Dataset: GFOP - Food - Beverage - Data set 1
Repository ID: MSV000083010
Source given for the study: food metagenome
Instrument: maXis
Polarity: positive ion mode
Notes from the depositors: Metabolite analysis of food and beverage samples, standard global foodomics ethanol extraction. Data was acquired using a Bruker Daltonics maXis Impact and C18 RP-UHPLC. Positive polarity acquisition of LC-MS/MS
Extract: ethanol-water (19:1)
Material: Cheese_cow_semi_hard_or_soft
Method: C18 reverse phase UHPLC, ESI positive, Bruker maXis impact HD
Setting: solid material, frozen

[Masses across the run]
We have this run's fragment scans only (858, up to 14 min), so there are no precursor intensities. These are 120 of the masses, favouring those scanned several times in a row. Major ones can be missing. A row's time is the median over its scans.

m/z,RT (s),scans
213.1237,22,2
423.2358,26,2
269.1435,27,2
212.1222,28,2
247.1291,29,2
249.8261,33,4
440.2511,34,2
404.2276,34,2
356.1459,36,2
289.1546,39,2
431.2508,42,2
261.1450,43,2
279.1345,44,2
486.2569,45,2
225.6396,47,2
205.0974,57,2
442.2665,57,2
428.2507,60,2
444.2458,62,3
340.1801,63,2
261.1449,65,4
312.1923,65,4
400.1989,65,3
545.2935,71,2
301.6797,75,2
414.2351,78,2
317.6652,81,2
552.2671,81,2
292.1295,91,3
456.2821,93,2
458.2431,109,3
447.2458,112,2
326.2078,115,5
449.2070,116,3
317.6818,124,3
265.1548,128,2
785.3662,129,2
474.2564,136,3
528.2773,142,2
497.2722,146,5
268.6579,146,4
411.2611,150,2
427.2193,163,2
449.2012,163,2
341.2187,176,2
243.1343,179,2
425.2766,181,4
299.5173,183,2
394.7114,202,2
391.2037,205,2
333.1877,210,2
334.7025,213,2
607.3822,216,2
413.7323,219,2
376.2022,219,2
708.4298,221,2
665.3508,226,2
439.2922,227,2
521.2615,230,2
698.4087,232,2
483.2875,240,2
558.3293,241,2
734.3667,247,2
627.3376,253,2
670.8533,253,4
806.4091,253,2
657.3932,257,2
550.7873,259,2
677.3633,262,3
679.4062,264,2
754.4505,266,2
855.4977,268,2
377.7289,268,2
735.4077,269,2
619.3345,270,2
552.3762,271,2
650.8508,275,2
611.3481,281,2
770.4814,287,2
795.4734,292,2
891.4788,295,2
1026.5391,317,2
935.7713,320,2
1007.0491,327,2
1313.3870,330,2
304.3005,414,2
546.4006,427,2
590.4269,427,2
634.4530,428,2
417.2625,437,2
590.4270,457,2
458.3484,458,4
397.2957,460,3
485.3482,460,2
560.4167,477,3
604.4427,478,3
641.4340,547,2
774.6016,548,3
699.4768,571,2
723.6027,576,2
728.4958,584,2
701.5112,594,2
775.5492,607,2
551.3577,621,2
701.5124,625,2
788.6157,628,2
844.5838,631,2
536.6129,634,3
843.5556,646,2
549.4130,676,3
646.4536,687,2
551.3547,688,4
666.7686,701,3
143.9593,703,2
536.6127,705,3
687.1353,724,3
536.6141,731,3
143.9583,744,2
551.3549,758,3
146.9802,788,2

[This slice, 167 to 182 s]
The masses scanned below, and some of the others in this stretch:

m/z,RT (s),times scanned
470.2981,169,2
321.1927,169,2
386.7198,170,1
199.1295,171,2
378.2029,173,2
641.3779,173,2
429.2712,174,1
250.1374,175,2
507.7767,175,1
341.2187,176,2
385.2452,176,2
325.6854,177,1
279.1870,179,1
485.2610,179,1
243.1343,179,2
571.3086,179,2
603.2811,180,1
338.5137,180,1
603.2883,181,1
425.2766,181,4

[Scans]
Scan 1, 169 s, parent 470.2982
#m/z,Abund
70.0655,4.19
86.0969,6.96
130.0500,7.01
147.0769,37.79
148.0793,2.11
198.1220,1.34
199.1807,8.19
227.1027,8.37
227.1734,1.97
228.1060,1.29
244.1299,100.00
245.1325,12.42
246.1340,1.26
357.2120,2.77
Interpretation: Composition C22H40N5O6+; not identified further. Likely class: Polypeptides.
Fragment ions:
  244.1299 C10H18N3O4+
  227.1027 C10H15N2O4+
  199.1807 C11H23N2O+
  147.0769 C5H11N2O3+
  130.0500 C5H8NO3+
  86.0969 C5H12N+
  70.0655 C4H8N+

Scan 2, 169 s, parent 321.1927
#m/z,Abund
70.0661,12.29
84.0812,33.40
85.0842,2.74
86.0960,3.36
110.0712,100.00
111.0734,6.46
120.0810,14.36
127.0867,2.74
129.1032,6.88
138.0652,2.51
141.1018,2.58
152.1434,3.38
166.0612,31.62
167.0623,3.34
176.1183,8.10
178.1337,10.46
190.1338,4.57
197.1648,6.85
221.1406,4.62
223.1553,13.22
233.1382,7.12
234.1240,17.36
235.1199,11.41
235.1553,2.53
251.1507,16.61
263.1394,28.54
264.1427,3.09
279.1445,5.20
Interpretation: C16H25N4O3+; most likely C16H24N4O3 as [M+H]+. No structure assigned. This scan alone may not settle the call.
Structure candidates for C16H24N4O3 [M+H]+, most likely first:
  CN=C(N)NCCCCNC(=O)C=Cc1ccc(O)c(OC)c1 (in silico) 0.16
  something else 0.84
Fragment ions:
  279.1445 C13H19N4O3+ loss of C3H6
  263.1394 C14H19N2O3+ loss of C2H6N2
  251.1507 C12H19N4O2+ loss of C4H6O
  234.1240 C12H16N3O2+ loss of C4H9NO
  223.1553 C11H19N4O+ loss of C5H6O2
  197.1648 C11H21N2O+ loss of C5H4N2O2
  190.1338 C11H16N3+ loss of C5H9NO3
  178.1337 C10H16N3+ loss of C6H9NO3
  176.1183 C10H14N3+ loss of C6H11NO3
  166.0612 C7H8N3O2+ loss of C9H17NO
  129.1032 C6H13N2O+ loss of C10H12N2O2
  120.0810 C8H10N+
  110.0712 C5H8N3+
  84.0812 C5H10N+
  70.0661 C4H8N+

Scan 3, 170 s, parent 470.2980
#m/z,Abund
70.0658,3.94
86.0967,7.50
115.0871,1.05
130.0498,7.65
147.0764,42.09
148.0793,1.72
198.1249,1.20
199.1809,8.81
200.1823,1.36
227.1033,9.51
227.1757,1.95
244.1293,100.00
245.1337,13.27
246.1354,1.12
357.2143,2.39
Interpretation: Composition C22H40N5O6+; not identified further.
Fragment ions:
  244.1293 C10H18N3O4+
  227.1033 C10H15N2O4+
  199.1809 C11H23N2O+
  147.0764 C5H11N2O3+
  130.0498 C5H8NO3+
  86.0967 C5H12N+

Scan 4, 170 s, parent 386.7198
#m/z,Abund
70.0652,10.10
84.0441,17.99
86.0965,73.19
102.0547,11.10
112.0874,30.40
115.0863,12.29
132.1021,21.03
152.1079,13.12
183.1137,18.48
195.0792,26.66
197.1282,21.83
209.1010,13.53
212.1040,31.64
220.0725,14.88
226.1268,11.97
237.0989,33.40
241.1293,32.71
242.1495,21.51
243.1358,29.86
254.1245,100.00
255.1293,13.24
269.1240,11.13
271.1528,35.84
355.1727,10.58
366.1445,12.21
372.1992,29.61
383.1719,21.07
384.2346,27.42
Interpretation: Small ions: 132.1021 C6H14NO2+, 115.0863 C5H11N2O+, 112.0874 C5H10N3+, 102.0547 C4H8NO2+, 86.0965 C5H12N+, 84.0441 C4H6NO+, 70.0652 C4H8N+. Often a marker: 86.0965 (leucine or isoleucine immonium), 84.0441 (glutamate or glutamine fragment); isomers are possible. No formula scored well. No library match.

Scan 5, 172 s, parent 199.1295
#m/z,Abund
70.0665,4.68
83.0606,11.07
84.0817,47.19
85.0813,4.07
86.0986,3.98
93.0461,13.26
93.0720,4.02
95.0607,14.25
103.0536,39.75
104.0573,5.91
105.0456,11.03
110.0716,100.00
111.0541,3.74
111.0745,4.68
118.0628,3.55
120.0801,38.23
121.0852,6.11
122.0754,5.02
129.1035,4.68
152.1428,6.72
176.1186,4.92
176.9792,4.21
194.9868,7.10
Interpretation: Small ions: 110.0716 C5H8N3+. Often a marker: 110.0716 (histidine immonium); isomers are possible. No formula scored well. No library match.

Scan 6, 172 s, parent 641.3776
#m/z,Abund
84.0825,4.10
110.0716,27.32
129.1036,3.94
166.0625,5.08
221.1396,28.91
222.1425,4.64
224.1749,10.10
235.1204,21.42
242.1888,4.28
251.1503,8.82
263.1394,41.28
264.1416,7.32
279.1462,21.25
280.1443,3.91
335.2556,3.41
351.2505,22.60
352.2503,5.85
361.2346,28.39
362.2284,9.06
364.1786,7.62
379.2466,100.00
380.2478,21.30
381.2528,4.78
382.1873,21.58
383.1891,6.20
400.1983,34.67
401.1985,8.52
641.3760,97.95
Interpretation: Elutes with scan 2, and together they fit one molecule, C16H24N4O3, as [M+H]+ there and [2M+H]+ here. The ion is then C32H49N8O6+.
Structure candidates for C32H48N8O6 [M+H]+, most likely first:
  CCC(C)C(NC(=O)C(N)CCCCN)C(=O)NC(Cc1cnc[nH]1)C(=O)N1CCCC1C(=O)NC(Cc1ccccc1)C(=O)O 0.21
  something else 0.79
Fragment ions:
  641.3760 precursor
  400.1983 C20H26N5O4+
  382.1873 C20H24N5O3+
  379.2466 C20H33N3O4+•
  362.2284 C16H32N3O6+
  361.2346 C18H29N6O2+
  352.2503 C21H30N5+
  351.2505 C17H31N6O2+
  279.1462 C15H21NO4+•
  263.1394 C14H19N2O3+
  251.1503 C12H19N4O2+
  235.1204 C13H17NO3+•
  224.1749 C12H22N3O+
  110.0716 C5H8N3+

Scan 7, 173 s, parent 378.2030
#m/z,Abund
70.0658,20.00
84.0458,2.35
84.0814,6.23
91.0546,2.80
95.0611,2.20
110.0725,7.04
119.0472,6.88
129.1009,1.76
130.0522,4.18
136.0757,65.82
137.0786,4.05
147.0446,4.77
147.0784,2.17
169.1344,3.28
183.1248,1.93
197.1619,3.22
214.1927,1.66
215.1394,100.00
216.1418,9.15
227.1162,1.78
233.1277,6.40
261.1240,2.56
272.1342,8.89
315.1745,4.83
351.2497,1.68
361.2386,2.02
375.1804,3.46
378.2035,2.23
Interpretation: [M+H]+ of C19H27N3O5; a weak lead is Tyr-Pro-Val, CC(C)C(NC(=O)C1CCCN1C(=O)C(N)Cc1ccc(O)cc1)C(=O)O or something close to it. Likely class: Carboxylic acids and derivatives.
Fragment ions:
  378.2035 precursor
  233.1277 C13H17N2O2+ loss of C6H11NO3
  215.1394 C10H19N2O3+ loss of C9H9NO2
  147.0446 C9H7O2+
  136.0757 C8H10NO+
  84.0814 C5H10N+
  70.0658 C4H8N+

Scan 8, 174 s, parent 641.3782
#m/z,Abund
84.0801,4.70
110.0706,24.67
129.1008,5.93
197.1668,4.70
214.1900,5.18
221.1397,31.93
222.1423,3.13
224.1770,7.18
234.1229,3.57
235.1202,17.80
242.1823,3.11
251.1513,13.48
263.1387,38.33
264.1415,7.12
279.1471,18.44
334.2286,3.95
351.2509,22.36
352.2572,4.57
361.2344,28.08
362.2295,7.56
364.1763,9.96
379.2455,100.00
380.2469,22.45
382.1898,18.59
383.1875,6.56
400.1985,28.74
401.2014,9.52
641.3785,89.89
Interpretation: Elutes with scan 2, and the two masses fit one molecule, C16H24N4O3, as [M+H]+ there and [2M+H]+ here. That would make the ion C32H49N8O6+.
Structure candidates for C32H48N8O6 [M+H]+, most likely first:
  CCC(C)C(NC(=O)C(N)CCCCN)C(=O)NC(Cc1cnc[nH]1)C(=O)N1CCCC1C(=O)NC(Cc1ccccc1)C(=O)O 0.21
  something else 0.79
Fragment ions:
  641.3785 precursor
  400.1985 C20H26N5O4+
  382.1898 C22H26N2O4+•
  379.2455 C18H31N6O3+
  351.2509 C17H31N6O2+
  263.1387 C14H19N2O3+
  251.1513 C14H21NO3+•
  235.1202 C13H17NO3+•
  110.0706 C5H8N3+
  84.0801 C5H10N+

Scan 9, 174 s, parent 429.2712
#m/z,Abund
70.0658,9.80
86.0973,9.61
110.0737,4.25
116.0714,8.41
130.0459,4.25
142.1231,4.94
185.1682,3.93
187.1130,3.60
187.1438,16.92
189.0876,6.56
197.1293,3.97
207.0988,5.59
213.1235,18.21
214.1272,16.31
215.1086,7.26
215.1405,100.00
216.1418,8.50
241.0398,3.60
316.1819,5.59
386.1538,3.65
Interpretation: Ion formula probably C20H37N4O6+.

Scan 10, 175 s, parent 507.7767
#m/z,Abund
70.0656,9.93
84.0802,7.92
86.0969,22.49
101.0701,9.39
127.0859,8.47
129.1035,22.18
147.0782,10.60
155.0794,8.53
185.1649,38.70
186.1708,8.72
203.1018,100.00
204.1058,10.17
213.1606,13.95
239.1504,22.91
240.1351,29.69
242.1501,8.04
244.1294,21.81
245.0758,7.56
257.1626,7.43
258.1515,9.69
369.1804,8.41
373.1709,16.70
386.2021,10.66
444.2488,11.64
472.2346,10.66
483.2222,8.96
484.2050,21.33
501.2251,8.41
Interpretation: Small ions: 86.0969 C5H12N+, 70.0656 C4H8N+. Often a marker: 86.0969 (leucine or isoleucine immonium); isomers are possible. No formula scored well. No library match.

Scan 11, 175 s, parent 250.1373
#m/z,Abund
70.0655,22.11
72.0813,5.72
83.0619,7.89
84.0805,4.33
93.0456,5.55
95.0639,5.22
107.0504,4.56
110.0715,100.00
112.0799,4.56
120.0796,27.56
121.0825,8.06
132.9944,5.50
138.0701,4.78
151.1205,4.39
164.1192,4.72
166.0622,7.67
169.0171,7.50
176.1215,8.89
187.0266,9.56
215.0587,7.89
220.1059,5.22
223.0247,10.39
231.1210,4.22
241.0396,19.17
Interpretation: Small ions: 110.0715 C5H8N3+, 72.0813 C4H10N+, 70.0655 C4H8N+. Often a marker: 110.0715 (histidine immonium), 70.0655 (proline immonium); isomers are possible. No formula scored well. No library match.

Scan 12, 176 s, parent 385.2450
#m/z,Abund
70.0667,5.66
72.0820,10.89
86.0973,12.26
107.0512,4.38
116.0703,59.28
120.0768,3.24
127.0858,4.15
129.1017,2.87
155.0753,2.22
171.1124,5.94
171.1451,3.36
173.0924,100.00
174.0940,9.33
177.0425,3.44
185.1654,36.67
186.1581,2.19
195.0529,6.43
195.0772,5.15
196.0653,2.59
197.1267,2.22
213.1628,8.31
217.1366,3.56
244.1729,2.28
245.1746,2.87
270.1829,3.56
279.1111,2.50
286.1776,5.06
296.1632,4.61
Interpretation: C18H33N4O5+; most likely C18H32N4O5 as [M+H]+. No structure assigned. Likely class: Polypeptides.
Fragment ions:
  213.1628 C16H21+
  195.0772 C9H11N2O3+ loss of C9H22N2O2
  185.1654 C10H21N2O+
  173.0924 C7H13N2O3+
  171.1124 C8H15N2O2+
  127.0858 C6H11N2O+
  116.0703 C5H10NO2+
  86.0973 C5H12N+

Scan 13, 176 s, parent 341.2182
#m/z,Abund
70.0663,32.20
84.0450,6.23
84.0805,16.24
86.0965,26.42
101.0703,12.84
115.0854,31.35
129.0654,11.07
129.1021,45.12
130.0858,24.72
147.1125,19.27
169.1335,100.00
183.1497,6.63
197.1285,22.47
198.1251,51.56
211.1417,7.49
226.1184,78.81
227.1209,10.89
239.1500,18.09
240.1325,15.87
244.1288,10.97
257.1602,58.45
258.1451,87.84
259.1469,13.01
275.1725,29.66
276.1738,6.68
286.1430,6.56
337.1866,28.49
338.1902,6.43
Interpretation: C16H29N4O4+; most likely C16H28N4O4 as [M+H]+. No structure assigned.
Fragment ions:
  258.1451 C11H20N3O4+ loss of C5H9N
  257.1602 C11H21N4O3+ loss of C5H8O
  244.1288 C10H18N3O4+ loss of C6H11N
  239.1500 C11H19N4O2+ loss of C5H10O2
  226.1184 C10H16N3O3+ loss of C6H13NO
  197.1285 C10H17N2O2+ loss of C6H12N2O2
  183.1497 C10H19N2O+ loss of C6H10N2O3
  169.1335 C9H17N2O+ loss of C7H12N2O3
  147.1125 C6H15N2O2+ loss of C10H14N2O2
  130.0858 C6H12NO2+
  129.1021 C6H13N2O+
  129.0654 C5H9N2O2+
  101.0703 C4H9N2O+
  86.0965 C5H12N+
  84.0805 C5H10N+
  84.0450 C4H6NO+

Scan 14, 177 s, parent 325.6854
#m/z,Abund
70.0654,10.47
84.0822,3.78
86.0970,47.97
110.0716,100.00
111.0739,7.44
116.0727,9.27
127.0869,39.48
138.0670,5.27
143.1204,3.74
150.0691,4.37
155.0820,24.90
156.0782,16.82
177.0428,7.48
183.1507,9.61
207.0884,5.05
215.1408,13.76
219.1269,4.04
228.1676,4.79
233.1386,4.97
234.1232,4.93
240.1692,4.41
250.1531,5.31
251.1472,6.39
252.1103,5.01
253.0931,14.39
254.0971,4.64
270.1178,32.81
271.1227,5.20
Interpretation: Small ions: 110.0716 C5H8N3+, 70.0654 C4H8N+. Often a marker: 110.0716 (histidine immonium); isomers are possible. No formula scored well. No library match.

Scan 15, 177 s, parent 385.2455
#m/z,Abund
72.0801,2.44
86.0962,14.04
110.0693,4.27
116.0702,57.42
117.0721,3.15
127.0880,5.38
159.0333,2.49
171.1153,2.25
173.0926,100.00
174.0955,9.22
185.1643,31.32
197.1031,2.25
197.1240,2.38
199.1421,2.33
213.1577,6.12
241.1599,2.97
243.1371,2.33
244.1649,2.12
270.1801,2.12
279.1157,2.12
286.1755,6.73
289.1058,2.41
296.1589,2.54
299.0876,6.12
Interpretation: C18H33N4O5+; most likely C18H32N4O5 as [M+H]+. No structure assigned. Likely class: Polypeptides.
Fragment ions:
  286.1755 C13H24N3O4+ loss of C5H9NO
  185.1643 C10H21N2O+
  173.0926 C7H13N2O3+
  116.0702 C5H10NO2+
  86.0962 C5H12N+

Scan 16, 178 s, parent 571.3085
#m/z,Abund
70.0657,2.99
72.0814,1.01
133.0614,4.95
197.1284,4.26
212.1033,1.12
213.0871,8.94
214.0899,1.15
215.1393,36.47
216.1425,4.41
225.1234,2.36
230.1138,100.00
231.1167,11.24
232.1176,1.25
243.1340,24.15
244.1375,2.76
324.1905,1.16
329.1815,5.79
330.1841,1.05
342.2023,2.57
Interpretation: C25H43N6O9+; most likely C25H42N6O9 as [M+H]+. No structure assigned. Likely class: Polypeptides.
Structure candidates for C25H42N6O9 [M+H]+, most likely first:
  CCC(C)C(NC(=O)C(N)CCC(=O)O)C(=O)NC(C(=O)N1CCCC1C(=O)NC(CC(N)=O)C(=O)O)C(C)C 0.49
  something else 0.51
Fragment ions:
  243.1340 C11H19N2O4+
  230.1138 C9H16N3O4+
  215.1393 C10H19N2O3+
  213.0871 C9H13N2O4+
  197.1284 C10H17N2O2+
  133.0614 C4H9N2O3+

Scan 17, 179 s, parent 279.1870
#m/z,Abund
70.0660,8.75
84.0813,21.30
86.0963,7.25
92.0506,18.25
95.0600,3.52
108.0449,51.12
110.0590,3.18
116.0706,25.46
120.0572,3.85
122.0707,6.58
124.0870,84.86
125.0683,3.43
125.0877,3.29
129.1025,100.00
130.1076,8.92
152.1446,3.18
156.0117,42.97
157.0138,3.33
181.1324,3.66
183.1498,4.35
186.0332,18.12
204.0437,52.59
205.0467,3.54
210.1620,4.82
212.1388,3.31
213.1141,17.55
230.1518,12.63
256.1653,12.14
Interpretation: Small ions: 129.1025 C6H13N2O+, 86.0963 C5H12N+. No formula scored well. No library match.

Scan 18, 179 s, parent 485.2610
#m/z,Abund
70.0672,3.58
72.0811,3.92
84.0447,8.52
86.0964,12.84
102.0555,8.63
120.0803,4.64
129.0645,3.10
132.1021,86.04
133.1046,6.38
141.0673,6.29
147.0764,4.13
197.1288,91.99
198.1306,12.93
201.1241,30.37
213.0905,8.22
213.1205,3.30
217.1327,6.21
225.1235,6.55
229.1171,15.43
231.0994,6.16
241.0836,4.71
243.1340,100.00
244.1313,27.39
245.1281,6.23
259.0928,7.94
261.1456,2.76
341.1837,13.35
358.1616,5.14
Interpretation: Ion formula probably C22H37N4O8+. This scan alone may not settle the call.
Fragment ions:
  358.1616 C15H24N3O7+ loss of C7H13NO
  341.1837 C17H27NO6+•
  259.0928 C10H15N2O6+
  245.1281 C14H17N2O2+
  243.1340 C11H19N2O4+
  225.1235 C11H17N2O3+
  217.1327 C13H17N2O+
  213.0905 C14H13O2+
  201.1241 C9H17N2O3+
  197.1288 C10H17N2O2+
  147.0764 C5H11N2O3+
  132.1021 C6H14NO2+
  120.0803 C8H10N+
  102.0555 C4H8NO2+
  86.0964 C5H12N+
  84.0447 C4H6NO+

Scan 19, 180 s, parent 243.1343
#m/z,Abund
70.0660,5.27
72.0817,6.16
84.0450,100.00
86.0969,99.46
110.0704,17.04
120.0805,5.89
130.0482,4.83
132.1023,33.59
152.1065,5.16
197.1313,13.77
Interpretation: Composition C11H19N2O4+; not identified further. Likely class: Carboxylic acids and derivatives.
Fragment ions:
  152.1065 C9H14NO+ loss of C2H5NO3
  132.1023 C6H14NO2+ loss of C5H5NO2
  120.0805 C8H10N+ loss of C3H9NO4
  86.0969 C5H12N+ loss of C6H7NO4
  84.0450 C4H6NO+ loss of C7H13NO3
  72.0817 C4H10N+ loss of C7H9NO4
  70.0660 C4H8N+ loss of C7H11NO4

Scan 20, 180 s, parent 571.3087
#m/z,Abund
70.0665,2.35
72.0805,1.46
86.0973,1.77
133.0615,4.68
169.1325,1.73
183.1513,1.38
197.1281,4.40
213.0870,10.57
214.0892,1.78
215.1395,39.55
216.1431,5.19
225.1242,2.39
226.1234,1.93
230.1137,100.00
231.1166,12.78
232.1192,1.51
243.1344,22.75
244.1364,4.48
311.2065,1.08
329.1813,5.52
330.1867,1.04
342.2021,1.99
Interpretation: C25H43N6O9+; most likely C25H42N6O9 as [M+H]+. No structure assigned. Likely class: Polypeptides.
Structure candidates for C25H42N6O9 [M+H]+, most likely first:
  CCC(C)C(NC(=O)C(N)CCC(=O)O)C(=O)NC(C(=O)N1CCCC1C(=O)NC(CC(N)=O)C(=O)O)C(C)C 0.49
  something else 0.51
Fragment ions:
  230.1137 C9H16N3O4+
  215.1395 C10H19N2O3+
  213.0870 C9H13N2O4+
  197.1281 C10H17N2O2+
  133.0615 C4H9N2O3+

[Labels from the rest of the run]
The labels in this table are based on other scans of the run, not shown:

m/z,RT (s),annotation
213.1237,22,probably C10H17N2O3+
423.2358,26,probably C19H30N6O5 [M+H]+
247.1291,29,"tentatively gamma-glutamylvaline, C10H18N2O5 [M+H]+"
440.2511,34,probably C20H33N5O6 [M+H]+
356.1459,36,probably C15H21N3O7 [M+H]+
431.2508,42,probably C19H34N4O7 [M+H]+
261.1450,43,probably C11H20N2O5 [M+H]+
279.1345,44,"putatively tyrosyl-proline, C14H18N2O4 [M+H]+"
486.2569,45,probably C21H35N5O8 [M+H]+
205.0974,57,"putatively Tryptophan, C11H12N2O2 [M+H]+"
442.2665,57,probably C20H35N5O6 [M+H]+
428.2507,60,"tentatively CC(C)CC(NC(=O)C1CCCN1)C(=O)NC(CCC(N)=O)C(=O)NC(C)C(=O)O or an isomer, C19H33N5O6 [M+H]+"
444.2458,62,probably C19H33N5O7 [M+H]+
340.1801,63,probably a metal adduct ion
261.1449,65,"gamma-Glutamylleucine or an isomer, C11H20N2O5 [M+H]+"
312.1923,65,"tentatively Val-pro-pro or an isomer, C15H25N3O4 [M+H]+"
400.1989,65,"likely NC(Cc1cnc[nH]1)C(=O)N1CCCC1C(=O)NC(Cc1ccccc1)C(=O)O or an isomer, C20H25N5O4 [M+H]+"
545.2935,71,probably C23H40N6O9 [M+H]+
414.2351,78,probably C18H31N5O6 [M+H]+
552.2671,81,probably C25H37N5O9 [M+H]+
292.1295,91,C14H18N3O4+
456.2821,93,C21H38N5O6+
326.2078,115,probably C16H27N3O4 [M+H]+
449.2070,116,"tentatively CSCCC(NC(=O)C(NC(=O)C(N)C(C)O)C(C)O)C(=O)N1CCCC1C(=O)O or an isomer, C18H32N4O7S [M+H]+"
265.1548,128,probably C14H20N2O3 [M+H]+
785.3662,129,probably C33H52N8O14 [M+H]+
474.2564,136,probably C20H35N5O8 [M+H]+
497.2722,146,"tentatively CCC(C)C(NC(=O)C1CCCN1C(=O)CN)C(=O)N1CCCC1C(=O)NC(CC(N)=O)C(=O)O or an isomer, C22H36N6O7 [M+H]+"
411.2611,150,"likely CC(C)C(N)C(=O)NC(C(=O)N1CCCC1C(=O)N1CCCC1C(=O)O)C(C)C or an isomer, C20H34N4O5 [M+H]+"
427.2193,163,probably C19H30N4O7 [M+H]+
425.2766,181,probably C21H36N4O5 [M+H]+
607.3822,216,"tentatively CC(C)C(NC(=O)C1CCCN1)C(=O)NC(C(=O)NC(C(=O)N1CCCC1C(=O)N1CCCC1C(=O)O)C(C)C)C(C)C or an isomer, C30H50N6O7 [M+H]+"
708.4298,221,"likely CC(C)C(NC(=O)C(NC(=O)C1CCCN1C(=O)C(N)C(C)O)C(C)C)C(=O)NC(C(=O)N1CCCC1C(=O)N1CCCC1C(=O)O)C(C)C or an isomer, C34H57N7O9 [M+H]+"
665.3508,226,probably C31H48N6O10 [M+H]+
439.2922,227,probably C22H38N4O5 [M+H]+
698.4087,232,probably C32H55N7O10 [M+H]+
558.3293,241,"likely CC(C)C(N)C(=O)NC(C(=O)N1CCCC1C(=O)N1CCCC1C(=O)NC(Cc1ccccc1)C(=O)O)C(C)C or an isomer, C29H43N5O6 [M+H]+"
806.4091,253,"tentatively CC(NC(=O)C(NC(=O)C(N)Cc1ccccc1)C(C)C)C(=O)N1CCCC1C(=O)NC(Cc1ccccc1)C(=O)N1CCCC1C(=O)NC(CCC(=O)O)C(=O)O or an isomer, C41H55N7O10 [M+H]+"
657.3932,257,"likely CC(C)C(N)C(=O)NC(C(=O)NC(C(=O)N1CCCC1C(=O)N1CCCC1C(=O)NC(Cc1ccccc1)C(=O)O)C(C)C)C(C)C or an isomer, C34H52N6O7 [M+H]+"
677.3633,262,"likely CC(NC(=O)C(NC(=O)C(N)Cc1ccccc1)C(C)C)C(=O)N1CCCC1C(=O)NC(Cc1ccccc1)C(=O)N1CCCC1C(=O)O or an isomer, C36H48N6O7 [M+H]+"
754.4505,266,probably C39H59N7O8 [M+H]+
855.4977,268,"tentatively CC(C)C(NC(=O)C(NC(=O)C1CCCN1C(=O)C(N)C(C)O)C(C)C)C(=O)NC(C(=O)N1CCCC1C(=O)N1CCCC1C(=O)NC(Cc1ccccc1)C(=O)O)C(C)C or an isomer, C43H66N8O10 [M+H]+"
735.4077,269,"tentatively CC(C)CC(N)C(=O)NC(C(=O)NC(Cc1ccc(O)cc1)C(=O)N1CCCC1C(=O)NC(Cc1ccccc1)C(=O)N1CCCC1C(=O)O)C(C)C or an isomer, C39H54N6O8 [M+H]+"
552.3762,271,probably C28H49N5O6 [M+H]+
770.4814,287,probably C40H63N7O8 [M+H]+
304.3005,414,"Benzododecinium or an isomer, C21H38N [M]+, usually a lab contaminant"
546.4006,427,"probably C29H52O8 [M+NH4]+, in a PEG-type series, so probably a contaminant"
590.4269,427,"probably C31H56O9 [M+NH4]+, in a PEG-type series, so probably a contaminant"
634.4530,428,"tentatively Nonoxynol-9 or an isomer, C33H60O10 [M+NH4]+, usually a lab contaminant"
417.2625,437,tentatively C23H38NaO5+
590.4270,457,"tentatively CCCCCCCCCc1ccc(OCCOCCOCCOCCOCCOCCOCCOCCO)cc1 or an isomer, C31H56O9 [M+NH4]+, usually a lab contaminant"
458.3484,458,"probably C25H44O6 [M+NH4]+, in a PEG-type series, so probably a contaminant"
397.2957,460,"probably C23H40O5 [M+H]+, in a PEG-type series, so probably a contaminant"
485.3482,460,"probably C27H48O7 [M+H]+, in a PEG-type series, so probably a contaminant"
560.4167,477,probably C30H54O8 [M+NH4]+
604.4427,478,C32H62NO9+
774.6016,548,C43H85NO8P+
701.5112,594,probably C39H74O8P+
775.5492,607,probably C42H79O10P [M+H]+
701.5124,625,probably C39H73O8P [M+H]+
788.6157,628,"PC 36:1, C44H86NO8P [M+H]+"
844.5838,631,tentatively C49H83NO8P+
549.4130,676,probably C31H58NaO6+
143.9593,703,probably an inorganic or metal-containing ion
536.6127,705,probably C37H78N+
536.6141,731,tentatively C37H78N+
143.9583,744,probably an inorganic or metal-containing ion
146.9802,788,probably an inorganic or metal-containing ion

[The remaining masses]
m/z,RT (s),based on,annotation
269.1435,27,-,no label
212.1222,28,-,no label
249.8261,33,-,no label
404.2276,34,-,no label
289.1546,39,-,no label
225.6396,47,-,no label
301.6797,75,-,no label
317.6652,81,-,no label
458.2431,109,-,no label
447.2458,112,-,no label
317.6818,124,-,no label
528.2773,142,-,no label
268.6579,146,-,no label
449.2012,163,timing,probably [M+Na]+ of the molecule that gives 427.2193 (C19H30N4O7)
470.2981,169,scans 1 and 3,C22H40N5O6+
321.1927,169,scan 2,probably C16H24N4O3 [M+H]+
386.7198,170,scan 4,no label
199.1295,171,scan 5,no label
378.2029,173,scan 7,"tentatively Tyr-Pro-Val or an isomer, C19H27N3O5 [M+H]+"
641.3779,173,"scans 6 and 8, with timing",probably [2M+H]+ of the molecule that gives 321.1927 (C16H24N4O3)
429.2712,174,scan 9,tentatively C20H37N4O6+
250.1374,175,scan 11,no label
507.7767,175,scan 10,no label
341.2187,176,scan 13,probably C16H28N4O4 [M+H]+
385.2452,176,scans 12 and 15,probably C18H32N4O5 [M+H]+
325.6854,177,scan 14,no label
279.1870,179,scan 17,no label
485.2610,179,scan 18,tentatively C22H37N4O8+
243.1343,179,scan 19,C11H19N2O4+
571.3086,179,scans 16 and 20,probably C25H42N6O9 [M+H]+
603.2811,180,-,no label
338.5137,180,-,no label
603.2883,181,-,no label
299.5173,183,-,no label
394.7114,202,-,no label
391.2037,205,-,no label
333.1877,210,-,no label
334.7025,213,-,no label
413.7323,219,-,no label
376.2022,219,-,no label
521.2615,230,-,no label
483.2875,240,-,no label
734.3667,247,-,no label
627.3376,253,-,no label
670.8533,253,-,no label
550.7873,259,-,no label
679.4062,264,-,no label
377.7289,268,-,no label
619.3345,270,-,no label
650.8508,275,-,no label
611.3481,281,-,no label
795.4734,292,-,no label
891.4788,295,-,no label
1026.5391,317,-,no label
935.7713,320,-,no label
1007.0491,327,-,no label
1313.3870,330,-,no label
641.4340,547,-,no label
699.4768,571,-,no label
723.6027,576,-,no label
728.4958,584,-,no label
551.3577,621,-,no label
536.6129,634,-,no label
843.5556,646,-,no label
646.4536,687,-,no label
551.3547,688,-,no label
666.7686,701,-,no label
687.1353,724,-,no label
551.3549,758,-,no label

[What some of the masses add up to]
- At 163 s, 2 masses probably come from one molecule, C19H30N4O7: 427.2193 [M+H]+ and 449.2012 [M+Na]+.
- At 169 s, 2 masses probably come from one molecule, C16H24N4O3: 321.1927 [M+H]+ and 641.3779 [2M+H]+.